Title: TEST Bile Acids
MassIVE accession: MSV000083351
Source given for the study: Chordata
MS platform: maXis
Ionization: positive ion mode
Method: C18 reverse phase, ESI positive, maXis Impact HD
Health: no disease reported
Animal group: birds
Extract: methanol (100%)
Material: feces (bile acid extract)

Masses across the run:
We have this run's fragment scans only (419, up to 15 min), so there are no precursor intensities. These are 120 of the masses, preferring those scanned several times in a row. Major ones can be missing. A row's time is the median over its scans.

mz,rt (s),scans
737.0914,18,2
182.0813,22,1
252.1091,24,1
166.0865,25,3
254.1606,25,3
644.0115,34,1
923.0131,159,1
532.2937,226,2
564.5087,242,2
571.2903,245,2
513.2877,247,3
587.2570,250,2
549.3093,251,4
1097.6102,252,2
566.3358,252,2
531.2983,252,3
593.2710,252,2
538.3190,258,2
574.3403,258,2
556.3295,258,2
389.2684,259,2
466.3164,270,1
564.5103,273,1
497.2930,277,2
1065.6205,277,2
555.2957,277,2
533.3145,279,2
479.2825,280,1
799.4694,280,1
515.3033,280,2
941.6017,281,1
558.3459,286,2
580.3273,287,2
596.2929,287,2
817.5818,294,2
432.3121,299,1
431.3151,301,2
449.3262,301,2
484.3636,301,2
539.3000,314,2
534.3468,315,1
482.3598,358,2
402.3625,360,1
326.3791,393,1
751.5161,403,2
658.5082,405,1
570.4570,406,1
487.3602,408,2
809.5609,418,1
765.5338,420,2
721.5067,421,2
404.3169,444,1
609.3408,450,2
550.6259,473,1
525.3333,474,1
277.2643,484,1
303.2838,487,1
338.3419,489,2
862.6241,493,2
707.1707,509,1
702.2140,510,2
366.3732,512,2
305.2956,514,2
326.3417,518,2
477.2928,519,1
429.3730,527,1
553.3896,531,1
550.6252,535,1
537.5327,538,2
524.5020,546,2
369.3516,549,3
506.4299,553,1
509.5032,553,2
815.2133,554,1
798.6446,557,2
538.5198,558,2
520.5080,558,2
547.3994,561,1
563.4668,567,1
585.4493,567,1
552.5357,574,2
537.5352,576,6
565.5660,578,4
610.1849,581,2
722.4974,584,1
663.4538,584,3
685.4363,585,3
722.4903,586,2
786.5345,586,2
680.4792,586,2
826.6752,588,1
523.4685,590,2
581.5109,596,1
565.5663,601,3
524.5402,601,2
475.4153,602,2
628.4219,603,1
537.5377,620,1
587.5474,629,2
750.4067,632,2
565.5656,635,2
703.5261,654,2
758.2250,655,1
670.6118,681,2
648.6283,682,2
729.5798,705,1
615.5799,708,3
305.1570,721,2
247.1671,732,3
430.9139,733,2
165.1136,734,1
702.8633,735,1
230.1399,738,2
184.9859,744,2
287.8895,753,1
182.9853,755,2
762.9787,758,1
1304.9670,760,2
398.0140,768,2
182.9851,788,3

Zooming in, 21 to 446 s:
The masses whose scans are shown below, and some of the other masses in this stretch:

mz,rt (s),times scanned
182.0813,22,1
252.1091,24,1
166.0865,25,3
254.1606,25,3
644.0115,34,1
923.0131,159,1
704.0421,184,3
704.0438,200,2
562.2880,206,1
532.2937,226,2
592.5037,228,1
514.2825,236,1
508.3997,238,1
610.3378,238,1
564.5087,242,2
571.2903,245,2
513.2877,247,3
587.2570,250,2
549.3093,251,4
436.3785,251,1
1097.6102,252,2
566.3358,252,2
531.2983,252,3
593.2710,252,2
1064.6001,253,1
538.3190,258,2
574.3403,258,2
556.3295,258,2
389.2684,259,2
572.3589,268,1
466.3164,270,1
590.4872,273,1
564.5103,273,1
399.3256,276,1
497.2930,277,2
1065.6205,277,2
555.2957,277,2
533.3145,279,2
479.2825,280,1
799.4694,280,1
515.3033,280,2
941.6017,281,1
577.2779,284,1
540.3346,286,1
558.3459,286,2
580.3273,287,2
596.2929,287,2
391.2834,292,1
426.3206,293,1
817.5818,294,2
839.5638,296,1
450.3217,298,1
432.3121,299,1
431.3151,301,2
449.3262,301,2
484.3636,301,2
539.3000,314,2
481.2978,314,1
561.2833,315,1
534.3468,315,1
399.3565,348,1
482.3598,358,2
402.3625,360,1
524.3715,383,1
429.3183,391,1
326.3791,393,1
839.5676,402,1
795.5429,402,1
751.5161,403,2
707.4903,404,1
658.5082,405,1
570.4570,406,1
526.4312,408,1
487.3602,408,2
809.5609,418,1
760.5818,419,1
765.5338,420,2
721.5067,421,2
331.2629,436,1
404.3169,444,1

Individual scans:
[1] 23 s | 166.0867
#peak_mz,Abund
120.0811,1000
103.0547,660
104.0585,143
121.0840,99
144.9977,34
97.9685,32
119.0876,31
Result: C9H11NO2, seen as [M+H]+; assigned to Phenylalanine, NC(Cc1ccccc1)C(=O)O. Confidence 0.92. Class: Carboxylic acids and derivatives.
Chance of each structure for C9H11NO2 [M+H]+: Phenylalanine, NC(Cc1ccccc1)C(=O)O, p=0.92; other, p=0.08
Peak assignments: 120.0811 C8H10N+ phenylalanine immonium; 103.0547 C8H7+ loss of CH5NO2

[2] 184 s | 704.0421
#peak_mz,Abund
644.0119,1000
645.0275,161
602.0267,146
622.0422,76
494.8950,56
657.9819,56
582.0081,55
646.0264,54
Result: Level 4: C19H21ClF3N3O20 | [M+H]+.
Peak assignments: 646.0264 C18H20ClF3NO19+ loss of CH2N2O; 645.0275 C17H20ClF2N2O20+ loss of C2H2FN; 644.0119 C18H18ClF3NO19+ loss of CH4N2O

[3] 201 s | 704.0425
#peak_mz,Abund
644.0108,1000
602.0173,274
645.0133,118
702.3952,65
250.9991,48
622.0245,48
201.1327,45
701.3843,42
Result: Best formula C19H21ClF3N3O20 as [M+H]+; not identified further.
Peak assignments: 644.0108 C18H18ClF3NO19+ loss of CH4N2O

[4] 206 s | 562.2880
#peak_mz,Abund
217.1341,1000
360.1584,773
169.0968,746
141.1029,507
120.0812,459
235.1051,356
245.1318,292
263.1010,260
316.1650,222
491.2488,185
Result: Low-mass fragments fit 141.1029 C7H13N2O+, 120.0812 C8H10N+. Possible markers: 120.0812 (phenylalanine immonium).

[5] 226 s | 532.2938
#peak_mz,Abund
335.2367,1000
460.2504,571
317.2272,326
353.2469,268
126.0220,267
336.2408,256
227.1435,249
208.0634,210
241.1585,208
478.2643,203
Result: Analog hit: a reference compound | CC(CCC(=O)NCCS(=O)(=O)O)C1CCC2C3C(O)CC4CC(=O)CCC4(C)C3CC(O)C12C | [M+H]+ | delta +18.0106 | +H2O. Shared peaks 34, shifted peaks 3. That gives C26H46NO8S+. Reads as water added: a hydrated form, or a less dehydrated ion of the same compound. The link is tentative.
Peak assignments: 460.2504 C26H38NO4S+; 353.2469 C24H33O2+; 335.2367 C24H31O+; 317.2272 C24H29+; 241.1585 C17H21O+; 227.1435 C16H19O+; 208.0634 C7H14NO4S+; 126.0220 C2H8NO3S+

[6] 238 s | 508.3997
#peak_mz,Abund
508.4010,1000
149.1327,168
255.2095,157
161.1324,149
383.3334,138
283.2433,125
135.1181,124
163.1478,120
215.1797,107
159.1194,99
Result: Ion formula probably C30H54NO5+.

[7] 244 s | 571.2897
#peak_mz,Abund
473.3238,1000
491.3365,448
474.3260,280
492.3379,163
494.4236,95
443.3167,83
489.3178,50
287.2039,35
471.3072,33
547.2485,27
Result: C27H48NaO9S+; most likely C27H48O9S as [M+Na]+. No structure assigned. Confidence 0.93. Class: Steroids and steroid derivatives.
Peak assignments: 489.3178 C27H46NaO6+ loss of H2O3S; 473.3238 C27H46NaO5+ loss of H2O4S

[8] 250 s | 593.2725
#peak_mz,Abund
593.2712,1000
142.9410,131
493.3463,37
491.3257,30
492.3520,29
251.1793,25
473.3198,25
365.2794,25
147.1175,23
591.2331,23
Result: Low-mass fragments fit 147.1175 C11H15+.

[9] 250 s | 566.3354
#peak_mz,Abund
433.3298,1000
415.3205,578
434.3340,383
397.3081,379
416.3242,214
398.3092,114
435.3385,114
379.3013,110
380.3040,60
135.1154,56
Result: Ion formula probably C27H52NO9S+. This ion alone may not settle the call.

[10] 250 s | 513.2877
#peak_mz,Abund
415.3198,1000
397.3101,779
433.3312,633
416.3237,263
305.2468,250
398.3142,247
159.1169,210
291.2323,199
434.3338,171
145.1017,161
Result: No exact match. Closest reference: CARP toxin, CC(CCCC(CO)COS(=O)(=O)O)C1CCC2C3C(O)CC4CC(O)CCC4(C)C3CC(O)C12C ([M+H-2H2O]+ 497.2931), shifted by +15.9949 (+O). (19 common, 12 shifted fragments) Ion formula C27H45O7S+. The scaffold is a hypothesis.
Peak assignments: 433.3312 C27H45O4+ loss of SO3; 415.3198 C27H43O3+ loss of H2O4S; 305.2468 C20H33O2+; 291.2323 C19H31O2+; 159.1169 C12H15+; 145.1017 C11H13+

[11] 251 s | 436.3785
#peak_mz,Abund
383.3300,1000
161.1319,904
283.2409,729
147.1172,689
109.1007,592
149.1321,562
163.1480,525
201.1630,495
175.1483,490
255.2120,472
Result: Tentative formulas, best first: C27H50NO3+, score 0.77. The first would be C27H49NO3 as [M+H]+. If C27H50NO3+: fragments: 383.3300 C27H43O+, 201.1630 C15H21+, 175.1483 C13H19+, 163.1480 C12H19+, 161.1319 C12H17+, 149.1321 C11H17+, 147.1172 C11H15+, 109.1007 C8H13+.

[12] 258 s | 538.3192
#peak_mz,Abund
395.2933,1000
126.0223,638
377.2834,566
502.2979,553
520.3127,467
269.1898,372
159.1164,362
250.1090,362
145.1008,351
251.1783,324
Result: The ion is C29H48NO6S+. Confidence 0.97. Class: Steroids and steroid derivatives.
Peak assignments: 502.2979 C29H44NO4S+ loss of 2 H2O; 395.2933 C27H39O2+; 377.2834 C27H37O+; 269.1898 C19H25O+; 159.1164 C12H15+; 145.1008 C11H13+; 126.0223 C2H8NO3S+

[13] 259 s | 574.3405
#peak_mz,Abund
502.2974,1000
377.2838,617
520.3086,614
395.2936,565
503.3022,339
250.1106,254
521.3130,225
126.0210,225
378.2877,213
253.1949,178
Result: C29H52NO8S+; most likely C29H51NO8S as [M+H]+. No structure assigned. Confidence 0.95. Class: Steroids and steroid derivatives.
Peak assignments: 520.3086 C29H46NO5S+ loss of 3 H2O; 502.2974 C29H44NO4S+; 395.2936 C27H39O2+; 377.2838 C27H37O+; 253.1949 C19H25+; 250.1106 C10H20NO4S+; 126.0210 C2H8NO3S+

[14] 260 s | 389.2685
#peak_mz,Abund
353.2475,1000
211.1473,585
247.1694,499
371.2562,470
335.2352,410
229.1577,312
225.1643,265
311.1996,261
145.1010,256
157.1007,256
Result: The ion is C24H37O4+. Confidence 1.00. Class: Steroids and steroid derivatives.
Peak assignments: 353.2475 C24H33O2+ loss of 2 H2O; 311.1996 C21H27O2+; 247.1694 C16H23O2+; 229.1577 C16H21O+; 225.1643 C17H21+; 211.1473 C16H19+; 157.1007 C12H13+; 145.1010 C11H13+

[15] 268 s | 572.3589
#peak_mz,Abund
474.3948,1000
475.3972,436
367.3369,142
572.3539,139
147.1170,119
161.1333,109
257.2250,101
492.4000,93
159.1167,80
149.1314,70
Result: Low-mass fragments fit 159.1167 C12H15+, 147.1170 C11H15+.

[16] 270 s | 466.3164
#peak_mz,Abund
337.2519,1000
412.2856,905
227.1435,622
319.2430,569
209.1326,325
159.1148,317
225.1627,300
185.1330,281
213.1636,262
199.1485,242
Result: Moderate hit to glycocholic acid, CC(CCC(=O)NCC(=O)O)C1CCC2C3C(O)CC4CC(O)CCC4(C)C3CC(O)C12C; C26H43NO6 as [M+H]+. The formula is firmer than the structure. Belongs to Lipids and lipid-like molecules / Steroids and steroid derivatives.
Peak assignments: 412.2856 C26H38NO3+ loss of 3 H2O; 337.2519 C24H33O+; 319.2430 C24H31+; 227.1435 C16H19O+; 213.1636 C16H21+; 209.1326 C16H17+; 199.1485 C15H19+; 185.1330 C14H17+

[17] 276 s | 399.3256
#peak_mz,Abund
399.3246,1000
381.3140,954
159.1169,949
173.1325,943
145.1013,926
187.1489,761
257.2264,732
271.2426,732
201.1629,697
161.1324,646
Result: The ion is C27H43O2+. Confidence 1.00. Class: Steroids and steroid derivatives.
Peak assignments: 399.3246 precursor; 381.3140 C27H41O+ loss of H2O; 271.2426 C20H31+; 257.2264 C19H29+; 201.1629 C15H21+; 187.1489 C14H19+; 173.1325 C13H17+; 161.1324 C12H17+; 159.1169 C12H15+; 145.1013 C11H13+

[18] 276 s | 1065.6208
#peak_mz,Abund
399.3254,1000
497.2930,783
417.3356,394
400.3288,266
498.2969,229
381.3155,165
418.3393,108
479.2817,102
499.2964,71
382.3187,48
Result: The ion is C54H97O16S2+. Confidence 1.00. Class: Steroids and steroid derivatives.
Chance of each structure for C27H48O8S [2M+H]+: 5b-Cyprinol sulfate, CC(CCCC(CO)COS(=O)(=O)O)C1CCC2C3C(O)CC4CC(O)CCC4(C)C3CC(O)C12C, p=0.24; CC(CCCC(CO)COS(=O)(=O)O)C1CCC2C3C(O)CC4CC(O)CCC4(C)C3C(O)CC12C, p=0.07; CC(CCCC(C)(O)COS(=O)(=O)O)C1CCC2C3C(O)CC4CC(O)CCC4(C)C3CC(O)C12C, p=0.03; other, p=0.66
Peak assignments: 497.2930 C27H45O6S+; 417.3356 C27H45O3+; 399.3254 C27H43O2+; 381.3155 C27H41O+

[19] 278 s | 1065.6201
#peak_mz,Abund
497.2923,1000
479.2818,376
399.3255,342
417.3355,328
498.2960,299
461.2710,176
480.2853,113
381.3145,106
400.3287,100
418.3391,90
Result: The ion is C54H97O16S2+. Confidence 1.00. Class: Steroids and steroid derivatives.
Chance of each structure for C27H48O8S [2M+H]+: 5b-Cyprinol sulfate, CC(CCCC(CO)COS(=O)(=O)O)C1CCC2C3C(O)CC4CC(O)CCC4(C)C3CC(O)C12C, p=0.24; CC(CCCC(CO)COS(=O)(=O)O)C1CCC2C3C(O)CC4CC(O)CCC4(C)C3C(O)CC12C, p=0.07; CC(CCCC(C)(O)COS(=O)(=O)O)C1CCC2C3C(O)CC4CC(O)CCC4(C)C3CC(O)C12C, p=0.03; other, p=0.66
Peak assignments: 461.2710 C27H41O4S+; 417.3355 C27H45O3+; 399.3255 C27H43O2+; 381.3145 C27H41O+

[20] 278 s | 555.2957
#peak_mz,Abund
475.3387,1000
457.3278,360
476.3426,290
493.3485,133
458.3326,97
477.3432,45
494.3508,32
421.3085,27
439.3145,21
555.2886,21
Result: C27H48NaO8S+; most likely C27H48O8S as [M+Na]+. No structure assigned. Confidence 1.00. Class: Steroids and steroid derivatives.
Peak assignments: 475.3387 C27H48NaO5+ loss of SO3; 457.3278 C27H46NaO4+ loss of H2O4S

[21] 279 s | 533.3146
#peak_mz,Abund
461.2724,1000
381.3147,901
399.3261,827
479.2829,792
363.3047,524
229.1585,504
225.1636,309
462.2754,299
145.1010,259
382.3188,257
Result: Elutes with scan 20, and the two masses fit one molecule, C27H48O8S, as [M+Na]+ there and [M+H]+ here. [M+H]+ of C27H48O8S; a weak lead is 5b-Cyprinol sulfate, CC(CCCC(CO)COS(=O)(=O)O)C1CCC2C3C(O)CC4CC(O)CCC4(C)C3CC(O)C12C or something close to it. Confidence 0.65. Class: Steroids and steroid derivatives.
Peak assignments: 479.2829 C27H43O5S+ loss of 3 H2O; 461.2724 C27H41O4S+; 229.1585 C16H21O+; 225.1636 C17H21+; 145.1010 C11H13+

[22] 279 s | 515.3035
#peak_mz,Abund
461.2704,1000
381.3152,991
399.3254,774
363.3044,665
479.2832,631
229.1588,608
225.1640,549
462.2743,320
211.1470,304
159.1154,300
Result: Comes out with scan 21, and the two masses fit one molecule, C27H48O8S, as [M+H]+ there and [M+H-H2O]+ here. The ion is then C27H47O7S+.
Peak assignments: 479.2832 C27H43O5S+ loss of 2 H2O; 461.2704 C27H41O4S+ loss of 3 H2O; 229.1588 C16H21O+; 225.1640 C17H21+

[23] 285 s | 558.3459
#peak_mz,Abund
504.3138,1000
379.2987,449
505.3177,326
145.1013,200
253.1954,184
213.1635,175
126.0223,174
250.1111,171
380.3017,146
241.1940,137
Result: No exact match. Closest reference: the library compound, CC(CC(=O)NCCS(=O)(=O)O)C1CCC2C3C(O)CC4CC(O)CCC4(C)C3CC(O)C12C ([M+H]+ 502.2833), shifted by +56.0626 (+C4H8). (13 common, 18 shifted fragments) That gives C29H51NO7S ([M+H]+). The scaffold is a hypothesis.
Peak assignments: 504.3138 C29H46NO4S+ loss of 3 H2O; 379.2987 C27H39O+; 253.1954 C19H25+; 213.1635 C16H21+; 145.1013 C11H13+; 126.0223 C2H8NO3S+

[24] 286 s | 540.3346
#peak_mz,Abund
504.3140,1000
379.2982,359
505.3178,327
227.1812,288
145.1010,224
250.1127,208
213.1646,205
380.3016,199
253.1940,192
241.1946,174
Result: Elutes with scan 23, and together they fit one molecule, C29H51NO7S, as [M+H]+ there and [M+H-H2O]+ here. The ion is then C29H50NO6S+.
Chance of each structure for C29H51NO7S [M+H-H2O]+: CC(CCCC(C)C1CCC2C3C(O)CC4CC(O)CCC4(C)C3CC(O)C12C)C(=O)NCCS(=O)(=O)O, p=0.26; other, p=0.74
Peak assignments: 504.3140 C29H46NO4S+ loss of 2 H2O; 380.3016 C19H42NO6+; 379.2982 C27H39O+; 241.1946 C18H25+; 213.1646 C16H21+; 145.1010 C11H13+

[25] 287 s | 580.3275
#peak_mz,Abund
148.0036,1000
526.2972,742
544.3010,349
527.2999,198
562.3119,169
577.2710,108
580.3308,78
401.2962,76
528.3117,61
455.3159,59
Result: Comes out with scan 23, and the two masses fit one molecule, C29H51NO7S, as [M+H]+ there and [M+Na]+ here. The ion is then C29H51NNaO7S+.
Peak assignments: 580.3308 precursor; 455.3159 C24H48NaO4S+

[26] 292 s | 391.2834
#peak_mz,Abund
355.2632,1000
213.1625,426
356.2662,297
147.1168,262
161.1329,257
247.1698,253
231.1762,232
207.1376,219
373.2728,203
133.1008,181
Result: cholic acid, C24H40O5, [M+H-H2O]+, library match (level 2). SMILES C1C(O)C2C(CC(O)C3(C)C(C(C)CCC(=O)O)CCC23)C2(C)CCC(O)CC12. Belongs to Lipids and lipid-like molecules / Steroids and steroid derivatives.
Peak assignments: 373.2728 C24H37O3+ loss of H2O; 355.2632 C24H35O2+ loss of 2 H2O; 247.1698 C16H23O2+; 207.1376 C13H19O2+; 161.1329 C12H17+; 147.1168 C11H15+; 133.1008 C10H13+

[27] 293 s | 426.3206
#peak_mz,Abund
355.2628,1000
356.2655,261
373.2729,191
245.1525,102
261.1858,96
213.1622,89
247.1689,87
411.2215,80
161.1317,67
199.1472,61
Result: Comes out with scan 26, and the two masses fit one molecule, C24H40O5, as [M+H-H2O]+ there and [M+NH4]+ here. [M+NH4]+ of C24H40O5: cholic acid, CC(CCC(=O)O)C1CCC2C3C(O)CC4CC(O)CCC4(C)C3CC(O)C12C, or an isomer much like it. Confidence 0.97. Class: Steroids and steroid derivatives.
Chance of each structure for C24H40O5 [M+NH4]+: cholic acid, CC(CCC(=O)O)C1CCC2C3C(O)CC4CC(O)CCC4(C)C3CC(O)C12C, p=0.44; Muricholic acid, CC(CCC(=O)O)C1CCC2C3C(O)C(O)C4CC(O)CCC4(C)C3CCC12C, p=0.10; CC(CCC(=O)O)C1C(O)CC2C3C(O)CC4CCCCC4(C)C3CC(O)C21C, p=0.07; CC(CCC(=O)O)C1CC(O)C2C3CCC4CC(O)CCC4(C)C3C(O)CC12C, p=0.05; 1,3,12-Trihydroxycholan-24-oic acid, CC(CCC(=O)O)C1CCC2C3CCC4CC(O)CC(O)C4(C)C3CC(O)C12C, p=0.04; other, p=0.30
Peak assignments: 373.2729 C24H37O3+ loss of 2 H2O + NH3; 355.2628 C24H35O2+; 199.1472 C15H19+; 161.1317 C12H17+

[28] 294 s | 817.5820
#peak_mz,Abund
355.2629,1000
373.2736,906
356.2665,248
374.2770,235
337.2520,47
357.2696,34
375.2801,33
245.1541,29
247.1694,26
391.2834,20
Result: Elutes with scan 26, and together they fit one molecule, C24H40O5, as [M+H-H2O]+ there and [2M+H]+ here. That would make the ion C48H81O10+.
Peak assignments: 373.2736 C24H37O3+; 355.2629 C24H35O2+; 337.2520 C24H33O+

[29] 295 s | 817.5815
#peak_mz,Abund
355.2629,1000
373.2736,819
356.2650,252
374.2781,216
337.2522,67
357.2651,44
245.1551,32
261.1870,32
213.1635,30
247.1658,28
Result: Appears at about the same time as scan 26, and together they fit one molecule, C24H40O5, as [M+H-H2O]+ there and [2M+H]+ here. The ion is then C48H81O10+.
Peak assignments: 373.2736 C24H37O3+; 355.2629 C24H35O2+; 337.2522 C24H33O+

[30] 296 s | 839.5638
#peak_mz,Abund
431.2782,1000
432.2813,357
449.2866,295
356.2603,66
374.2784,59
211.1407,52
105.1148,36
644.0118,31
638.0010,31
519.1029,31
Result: Comes out with scan 26, and together they fit one molecule, C24H40O5, as [M+H-H2O]+ there and [2M+Na]+ here. So this ion is probably C48H80NaO10+.
Peak assignments: 449.2866 C24H42NaO6+

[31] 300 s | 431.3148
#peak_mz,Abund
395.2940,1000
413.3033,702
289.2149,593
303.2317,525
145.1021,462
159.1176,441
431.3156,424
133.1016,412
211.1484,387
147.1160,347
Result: The ion is C27H43O4+. Confidence 0.99. Class: Steroids and steroid derivatives.
Peak assignments: 431.3156 precursor; 395.2940 C27H39O2+ loss of 2 H2O; 303.2317 C20H31O2+; 211.1484 C16H19+; 159.1176 C12H15+; 147.1160 C11H15+; 145.1021 C11H13+; 133.1016 C10H13+

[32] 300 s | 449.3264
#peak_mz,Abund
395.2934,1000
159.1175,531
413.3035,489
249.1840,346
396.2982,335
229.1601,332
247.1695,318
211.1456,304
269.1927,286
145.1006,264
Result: The ion is C27H45O5+. Confidence 0.99. Class: Steroids and steroid derivatives.
Chance of each structure: CC(=CCCC(C)C1CCC2C3C(O)CC4CC(O)CCC4(C)C3CC(O)C12C)C(=O)O as [M+H]+, p=0.07; CC(CCCC(C)C1CCC2C3C(O)CC4CC(O)C(O)CC4(C)C3CC(O)C12C)C(=O)O as [M+H-H2O]+, p=0.04; other, p=0.89
Peak assignments: 413.3035 C27H41O3+ loss of 2 H2O; 395.2934 C27H39O2+ loss of 3 H2O; 249.1840 C16H25O2+; 247.1695 C16H23O2+; 159.1175 C12H15+; 145.1006 C11H13+

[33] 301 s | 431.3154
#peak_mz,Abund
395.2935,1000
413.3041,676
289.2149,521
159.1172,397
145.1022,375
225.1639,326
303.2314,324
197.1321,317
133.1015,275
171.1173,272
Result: The ion is C27H43O4+. Confidence 0.98. Class: Steroids and steroid derivatives.
Peak assignments: 413.3041 C27H41O3+ loss of H2O; 395.2935 C27H39O2+ loss of 2 H2O; 303.2314 C20H31O2+; 225.1639 C17H21+; 197.1321 C15H17+; 171.1173 C13H15+; 159.1172 C12H15+; 145.1022 C11H13+; 133.1015 C10H13+

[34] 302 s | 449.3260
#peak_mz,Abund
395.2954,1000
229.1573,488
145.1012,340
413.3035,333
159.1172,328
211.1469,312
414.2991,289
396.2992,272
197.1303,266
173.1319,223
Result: C27H45O5+; most likely C27H44O5 as [M+H]+. No structure assigned. Confidence 0.72. Class: Steroids and steroid derivatives.
Chance of each structure: CC(CCCC(C)C1CCC2C3C(O)CC4CC(O)C(O)CC4(C)C3CC(O)C12C)C(=O)O as [M+H-H2O]+, p=0.09; 7beta,12alpha-Dihydroxy-3-oxo-5beta-cholestan-26-oic acid, CC(CCCC(C)C1CCC2C3C(O)CC4CC(=O)CCC4(C)C3CC(O)C12C)C(=O)O as [M+H]+, p=0.05; other, p=0.86
Peak assignments: 413.3035 C27H41O3+ loss of 2 H2O; 395.2954 C27H39O2+ loss of 3 H2O; 173.1319 C13H17+; 159.1172 C12H15+; 145.1012 C11H13+

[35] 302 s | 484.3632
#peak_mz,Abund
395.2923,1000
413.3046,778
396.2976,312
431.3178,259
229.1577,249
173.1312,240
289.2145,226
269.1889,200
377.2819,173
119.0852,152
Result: C27H50NO6+; most likely C27H46O6 as [M+NH4]+. No structure assigned.

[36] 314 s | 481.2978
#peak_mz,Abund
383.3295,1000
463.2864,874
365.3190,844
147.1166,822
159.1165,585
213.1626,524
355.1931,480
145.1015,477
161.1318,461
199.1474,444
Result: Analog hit: CARP toxin | CC(CCCC(CO)COS(=O)(=O)O)C1CCC2C3C(O)CC4CC(O)CCC4(C)C3CC(O)C12C | [M+H-H2O]+ | delta -34.0055 | -H2O2. (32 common, 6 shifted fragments) That gives C27H45O5S+. The formula is firmer than the structure.
Peak assignments: 383.3295 C27H43O+ loss of H2O4S; 199.1474 C15H19+; 161.1318 C12H17+; 159.1165 C12H15+; 147.1166 C11H15+; 145.1015 C11H13+

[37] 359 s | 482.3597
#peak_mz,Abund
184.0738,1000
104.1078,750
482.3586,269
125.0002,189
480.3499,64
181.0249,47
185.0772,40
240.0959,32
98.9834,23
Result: LPC O-16:0, C24H52NO6P, [M+H]+ (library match). Belongs to ether lysophosphatidylcholine.
Peak assignments: 482.3586 precursor; 184.0738 C5H15NO4P+; 125.0002 C2H6O4P+; 104.1078 C5H14NO+

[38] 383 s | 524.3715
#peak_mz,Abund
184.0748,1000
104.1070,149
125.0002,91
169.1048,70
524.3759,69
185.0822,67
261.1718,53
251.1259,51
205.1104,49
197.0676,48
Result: The ion is C26H55NO7P+. Confidence 1.00. Class: Glycerophospholipids.
Peak assignments: 524.3759 precursor; 184.0748 C12H10NO+; 125.0002 C2H6O4P+; 104.1070 C5H14NO+

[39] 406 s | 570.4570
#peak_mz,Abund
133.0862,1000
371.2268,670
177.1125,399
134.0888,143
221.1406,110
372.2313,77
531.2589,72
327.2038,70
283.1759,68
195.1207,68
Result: C29H64NO9+; most likely C29H60O9 as [M+NH4]+. No structure assigned. Confidence 0.90. Class: Organooxygen compounds.
Chance of each structure for C29H60O9 [M+NH4]+: CCCCCCCCCCCC(C)OCCOCCOCCOCCOCCOCCOCCOCCO, p=0.27; CCCCCCCCCCCCCOCCOCCOCCOCCOCCOCCOCCOCCO, p=0.18; other, p=0.55
Peak assignments: 371.2268 C16H35O9+; 283.1759 C12H27O7+; 221.1406 C13H19NO2+•; 177.1125 C8H17O4+; 133.0862 C6H13O3+

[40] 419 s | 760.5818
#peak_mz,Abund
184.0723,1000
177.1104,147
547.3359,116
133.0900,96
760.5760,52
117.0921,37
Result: PC 34:1, C42H82NO8P, [M+H]+; phosphatidylcholine by its class-specific fragments. Only the total of carbons and double bonds is known.

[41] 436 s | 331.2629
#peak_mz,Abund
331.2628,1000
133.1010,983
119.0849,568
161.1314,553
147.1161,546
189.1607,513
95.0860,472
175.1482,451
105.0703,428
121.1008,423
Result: The ion is C22H35O2+.

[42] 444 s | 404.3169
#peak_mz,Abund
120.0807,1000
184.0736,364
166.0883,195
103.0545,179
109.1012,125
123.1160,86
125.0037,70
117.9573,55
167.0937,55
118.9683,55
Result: Low-mass fragments fit 120.0807 C8H10N+, 109.1012 C8H13+, 103.0545 C8H7+. Possible markers: 120.0807 (phenylalanine immonium).

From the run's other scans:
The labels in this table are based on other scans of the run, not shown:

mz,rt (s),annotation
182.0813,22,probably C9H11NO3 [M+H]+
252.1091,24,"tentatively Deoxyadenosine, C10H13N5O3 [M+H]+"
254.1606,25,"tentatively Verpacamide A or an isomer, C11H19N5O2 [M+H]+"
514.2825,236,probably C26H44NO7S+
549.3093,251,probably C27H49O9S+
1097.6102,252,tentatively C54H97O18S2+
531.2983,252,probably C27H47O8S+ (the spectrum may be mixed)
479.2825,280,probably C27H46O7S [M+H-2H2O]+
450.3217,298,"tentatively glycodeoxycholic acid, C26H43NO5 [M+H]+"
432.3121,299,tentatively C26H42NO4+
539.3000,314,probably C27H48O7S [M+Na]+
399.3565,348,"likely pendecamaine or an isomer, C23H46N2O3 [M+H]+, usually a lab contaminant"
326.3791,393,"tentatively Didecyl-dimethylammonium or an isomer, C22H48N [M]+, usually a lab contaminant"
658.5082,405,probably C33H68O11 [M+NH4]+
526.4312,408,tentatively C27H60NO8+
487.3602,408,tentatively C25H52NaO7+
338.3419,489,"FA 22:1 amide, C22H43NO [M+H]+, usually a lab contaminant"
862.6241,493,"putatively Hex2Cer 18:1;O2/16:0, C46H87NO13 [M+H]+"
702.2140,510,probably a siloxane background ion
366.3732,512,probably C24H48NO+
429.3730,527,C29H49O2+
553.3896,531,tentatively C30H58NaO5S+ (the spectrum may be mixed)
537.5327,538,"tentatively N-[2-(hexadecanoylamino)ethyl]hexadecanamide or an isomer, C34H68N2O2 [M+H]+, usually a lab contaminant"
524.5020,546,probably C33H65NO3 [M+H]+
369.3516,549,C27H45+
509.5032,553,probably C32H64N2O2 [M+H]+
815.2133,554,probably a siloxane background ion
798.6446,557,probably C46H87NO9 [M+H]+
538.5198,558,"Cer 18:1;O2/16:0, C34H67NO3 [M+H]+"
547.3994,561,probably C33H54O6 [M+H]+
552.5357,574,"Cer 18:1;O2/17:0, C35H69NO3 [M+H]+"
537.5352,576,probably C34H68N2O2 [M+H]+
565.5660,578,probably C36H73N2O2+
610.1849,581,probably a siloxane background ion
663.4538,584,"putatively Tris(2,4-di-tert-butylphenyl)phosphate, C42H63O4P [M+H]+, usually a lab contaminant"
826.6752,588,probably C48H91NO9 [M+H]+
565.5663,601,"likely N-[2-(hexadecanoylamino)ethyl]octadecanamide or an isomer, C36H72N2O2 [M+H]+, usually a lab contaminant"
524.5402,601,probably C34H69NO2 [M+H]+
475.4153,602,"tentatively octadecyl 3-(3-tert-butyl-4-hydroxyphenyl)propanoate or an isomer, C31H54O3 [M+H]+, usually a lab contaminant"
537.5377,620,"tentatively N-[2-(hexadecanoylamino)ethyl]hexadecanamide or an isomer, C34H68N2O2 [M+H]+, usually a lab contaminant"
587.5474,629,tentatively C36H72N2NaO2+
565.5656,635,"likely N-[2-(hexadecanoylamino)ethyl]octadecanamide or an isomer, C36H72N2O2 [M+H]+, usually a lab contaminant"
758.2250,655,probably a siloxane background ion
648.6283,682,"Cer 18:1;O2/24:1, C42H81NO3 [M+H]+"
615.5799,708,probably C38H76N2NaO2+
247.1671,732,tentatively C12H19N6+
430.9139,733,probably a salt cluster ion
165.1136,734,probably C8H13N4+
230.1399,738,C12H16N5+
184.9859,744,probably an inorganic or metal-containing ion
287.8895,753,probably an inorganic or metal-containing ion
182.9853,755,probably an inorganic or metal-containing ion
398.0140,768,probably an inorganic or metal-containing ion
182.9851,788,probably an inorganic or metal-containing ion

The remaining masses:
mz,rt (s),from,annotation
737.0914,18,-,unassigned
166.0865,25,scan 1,"Phenylalanine, C9H11NO2 [M+H]+"
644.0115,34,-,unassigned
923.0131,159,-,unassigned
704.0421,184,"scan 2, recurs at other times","probably C19H21ClF3N3O20 [M+H]+ (perhaps background, or a peak's tail)"
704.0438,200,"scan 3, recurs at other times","probably C19H21ClF3N3O20 [M+H]+ (perhaps background, or a peak's tail)"
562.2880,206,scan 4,unassigned
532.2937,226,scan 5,C26H46NO8S+
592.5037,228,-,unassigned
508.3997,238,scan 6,tentatively C30H54NO5+
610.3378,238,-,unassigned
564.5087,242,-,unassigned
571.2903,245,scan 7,probably C27H48O9S [M+Na]+
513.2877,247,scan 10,C27H45O7S+
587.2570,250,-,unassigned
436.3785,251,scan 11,unassigned
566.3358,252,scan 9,tentatively C27H52NO9S+
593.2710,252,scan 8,unassigned
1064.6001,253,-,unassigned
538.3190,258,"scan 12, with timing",probably [M+H-2H2O]+ of the molecule that gives 574.3403 (C29H51NO8S)
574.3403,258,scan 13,probably C29H51NO8S [M+H]+
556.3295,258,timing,probably [M+H-H2O]+ of the molecule that gives 574.3403 (C29H51NO8S)
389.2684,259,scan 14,C24H37O4+
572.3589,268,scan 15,unassigned
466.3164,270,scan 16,"tentatively glycocholic acid or an isomer, C26H43NO6 [M+H]+"
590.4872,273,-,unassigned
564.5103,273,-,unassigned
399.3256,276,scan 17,C27H43O2+
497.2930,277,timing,probably [M+H-2H2O]+ of the molecule that gives 533.3145 (tentatively 5b-Cyprinol sulfate or an isomer)
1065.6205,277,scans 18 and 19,C54H97O16S2+
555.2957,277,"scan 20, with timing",probably [M+Na]+ of the molecule that gives 533.3145 (tentatively 5b-Cyprinol sulfate or an isomer)
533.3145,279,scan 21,"tentatively 5b-Cyprinol sulfate or an isomer, C27H48O8S [M+H]+"
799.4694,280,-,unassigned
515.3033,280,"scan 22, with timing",probably [M+H-H2O]+ of the molecule that gives 533.3145 (tentatively 5b-Cyprinol sulfate or an isomer)
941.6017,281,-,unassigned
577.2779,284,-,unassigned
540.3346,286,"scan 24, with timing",probably [M+H-H2O]+ of the molecule that gives 558.3459 (C29H51NO7S)
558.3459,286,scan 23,probably C29H51NO7S [M+H]+
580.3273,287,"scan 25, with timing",probably [M+Na]+ of the molecule that gives 558.3459 (C29H51NO7S)
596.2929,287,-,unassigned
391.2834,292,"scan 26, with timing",probably [M+H-H2O]+ of the molecule that gives 426.3206 (cholic acid or an isomer)
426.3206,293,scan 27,"cholic acid or an isomer, C24H40O5 [M+NH4]+"
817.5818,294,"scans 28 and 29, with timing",probably [2M+H]+ of the molecule that gives 426.3206 (cholic acid or an isomer)
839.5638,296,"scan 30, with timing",probably [2M+Na]+ of the molecule that gives 426.3206 (cholic acid or an isomer)
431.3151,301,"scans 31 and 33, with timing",probably [M+H-H2O]+ of the molecule that gives 449.3262 (C27H44O5)
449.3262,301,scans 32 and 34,probably C27H44O5 [M+H]+
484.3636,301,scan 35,probably C27H46O6 [M+NH4]+
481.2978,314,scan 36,C27H45O5S+
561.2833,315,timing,probably [M+2Na-H]+ of the molecule that gives 539.3000 (C27H48O7S)
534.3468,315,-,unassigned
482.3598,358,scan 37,"putatively LPC O-16:0, C24H52NO6P [M+H]+"
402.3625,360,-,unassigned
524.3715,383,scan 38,C26H55NO7P+
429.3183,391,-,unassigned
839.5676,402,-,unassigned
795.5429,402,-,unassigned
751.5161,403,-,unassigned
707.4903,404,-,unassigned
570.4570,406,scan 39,probably C29H60O9 [M+NH4]+
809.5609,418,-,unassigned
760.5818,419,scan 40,"PC 34:1, C42H82NO8P [M+H]+"
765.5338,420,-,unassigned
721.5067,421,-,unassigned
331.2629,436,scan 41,probably C22H35O2+
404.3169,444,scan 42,unassigned
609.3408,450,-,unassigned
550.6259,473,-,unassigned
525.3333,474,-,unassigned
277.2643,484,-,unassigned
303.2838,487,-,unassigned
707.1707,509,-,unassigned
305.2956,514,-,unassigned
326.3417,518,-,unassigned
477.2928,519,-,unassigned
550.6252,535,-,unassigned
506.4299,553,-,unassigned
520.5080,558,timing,probably [M+H-H2O]+ of the molecule that gives 538.5198 (Cer 18:1;O2/16:0)
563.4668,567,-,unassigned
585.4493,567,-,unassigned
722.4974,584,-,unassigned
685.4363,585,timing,"probably [M+Na]+ of the molecule that gives 663.4538 (putatively Tris(2,4-di-tert-butylphenyl)phosphate), usually a lab contaminant"
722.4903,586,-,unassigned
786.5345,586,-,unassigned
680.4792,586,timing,"probably [M+NH4]+ of the molecule that gives 663.4538 (putatively Tris(2,4-di-tert-butylphenyl)phosphate), usually a lab contaminant"
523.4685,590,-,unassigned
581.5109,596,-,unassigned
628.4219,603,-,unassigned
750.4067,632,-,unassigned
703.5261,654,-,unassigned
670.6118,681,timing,probably [M+Na]+ of the molecule that gives 648.6283 (Cer 18:1;O2/24:1)
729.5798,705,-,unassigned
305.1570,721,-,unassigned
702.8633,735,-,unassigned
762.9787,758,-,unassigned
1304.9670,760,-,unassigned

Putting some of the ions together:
- At 258 s, 3 masses probably come from one molecule, C29H51NO8S: 574.3403 [M+H]+, 556.3295 [M+H-H2O]+ and 538.3190 [M+H-2H2O]+.
- At 279 s, 4 masses probably come from one molecule, tentatively 5b-Cyprinol sulfate or an isomer (C27H48O8S): 533.3145 [M+H]+, 555.2957 [M+Na]+, 515.3033 [M+H-H2O]+ and 497.2930 [M+H-2H2O]+.
- At 286 s, 3 masses probably come from one molecule, C29H51NO7S: 558.3459 [M+H]+, 580.3273 [M+Na]+ and 540.3346 [M+H-H2O]+.
- At 293 s, 4 masses probably come from one molecule, cholic acid or an isomer (C24H40O5): 426.3206 [M+NH4]+, 391.2834 [M+H-H2O]+, 817.5818 [2M+H]+ and 839.5638 [2M+Na]+.
- At 301 s, 2 masses probably come from one molecule, C27H44O5: 449.3262 [M+H]+ and 431.3151 [M+H-H2O]+.
- At 314 s, 2 masses probably come from one molecule, C27H48O7S: 539.3000 [M+Na]+ and 561.2833 [M+2Na-H]+.
- At 558 s, 2 masses probably come from one molecule, Cer 18:1;O2/16:0 (C34H67NO3): 538.5198 [M+H]+ and 520.5080 [M+H-H2O]+.
- At 584 s, 3 masses probably come from one molecule, putatively Tris(2,4-di-tert-butylphenyl)phosphate (C42H63O4P), usually a lab contaminant: 663.4538 [M+H]+, 685.4363 [M+Na]+ and 680.4792 [M+NH4]+.
- At 682 s, 2 masses probably come from one molecule, Cer 18:1;O2/24:1 (C42H81NO3): 648.6283 [M+H]+ and 670.6118 [M+Na]+.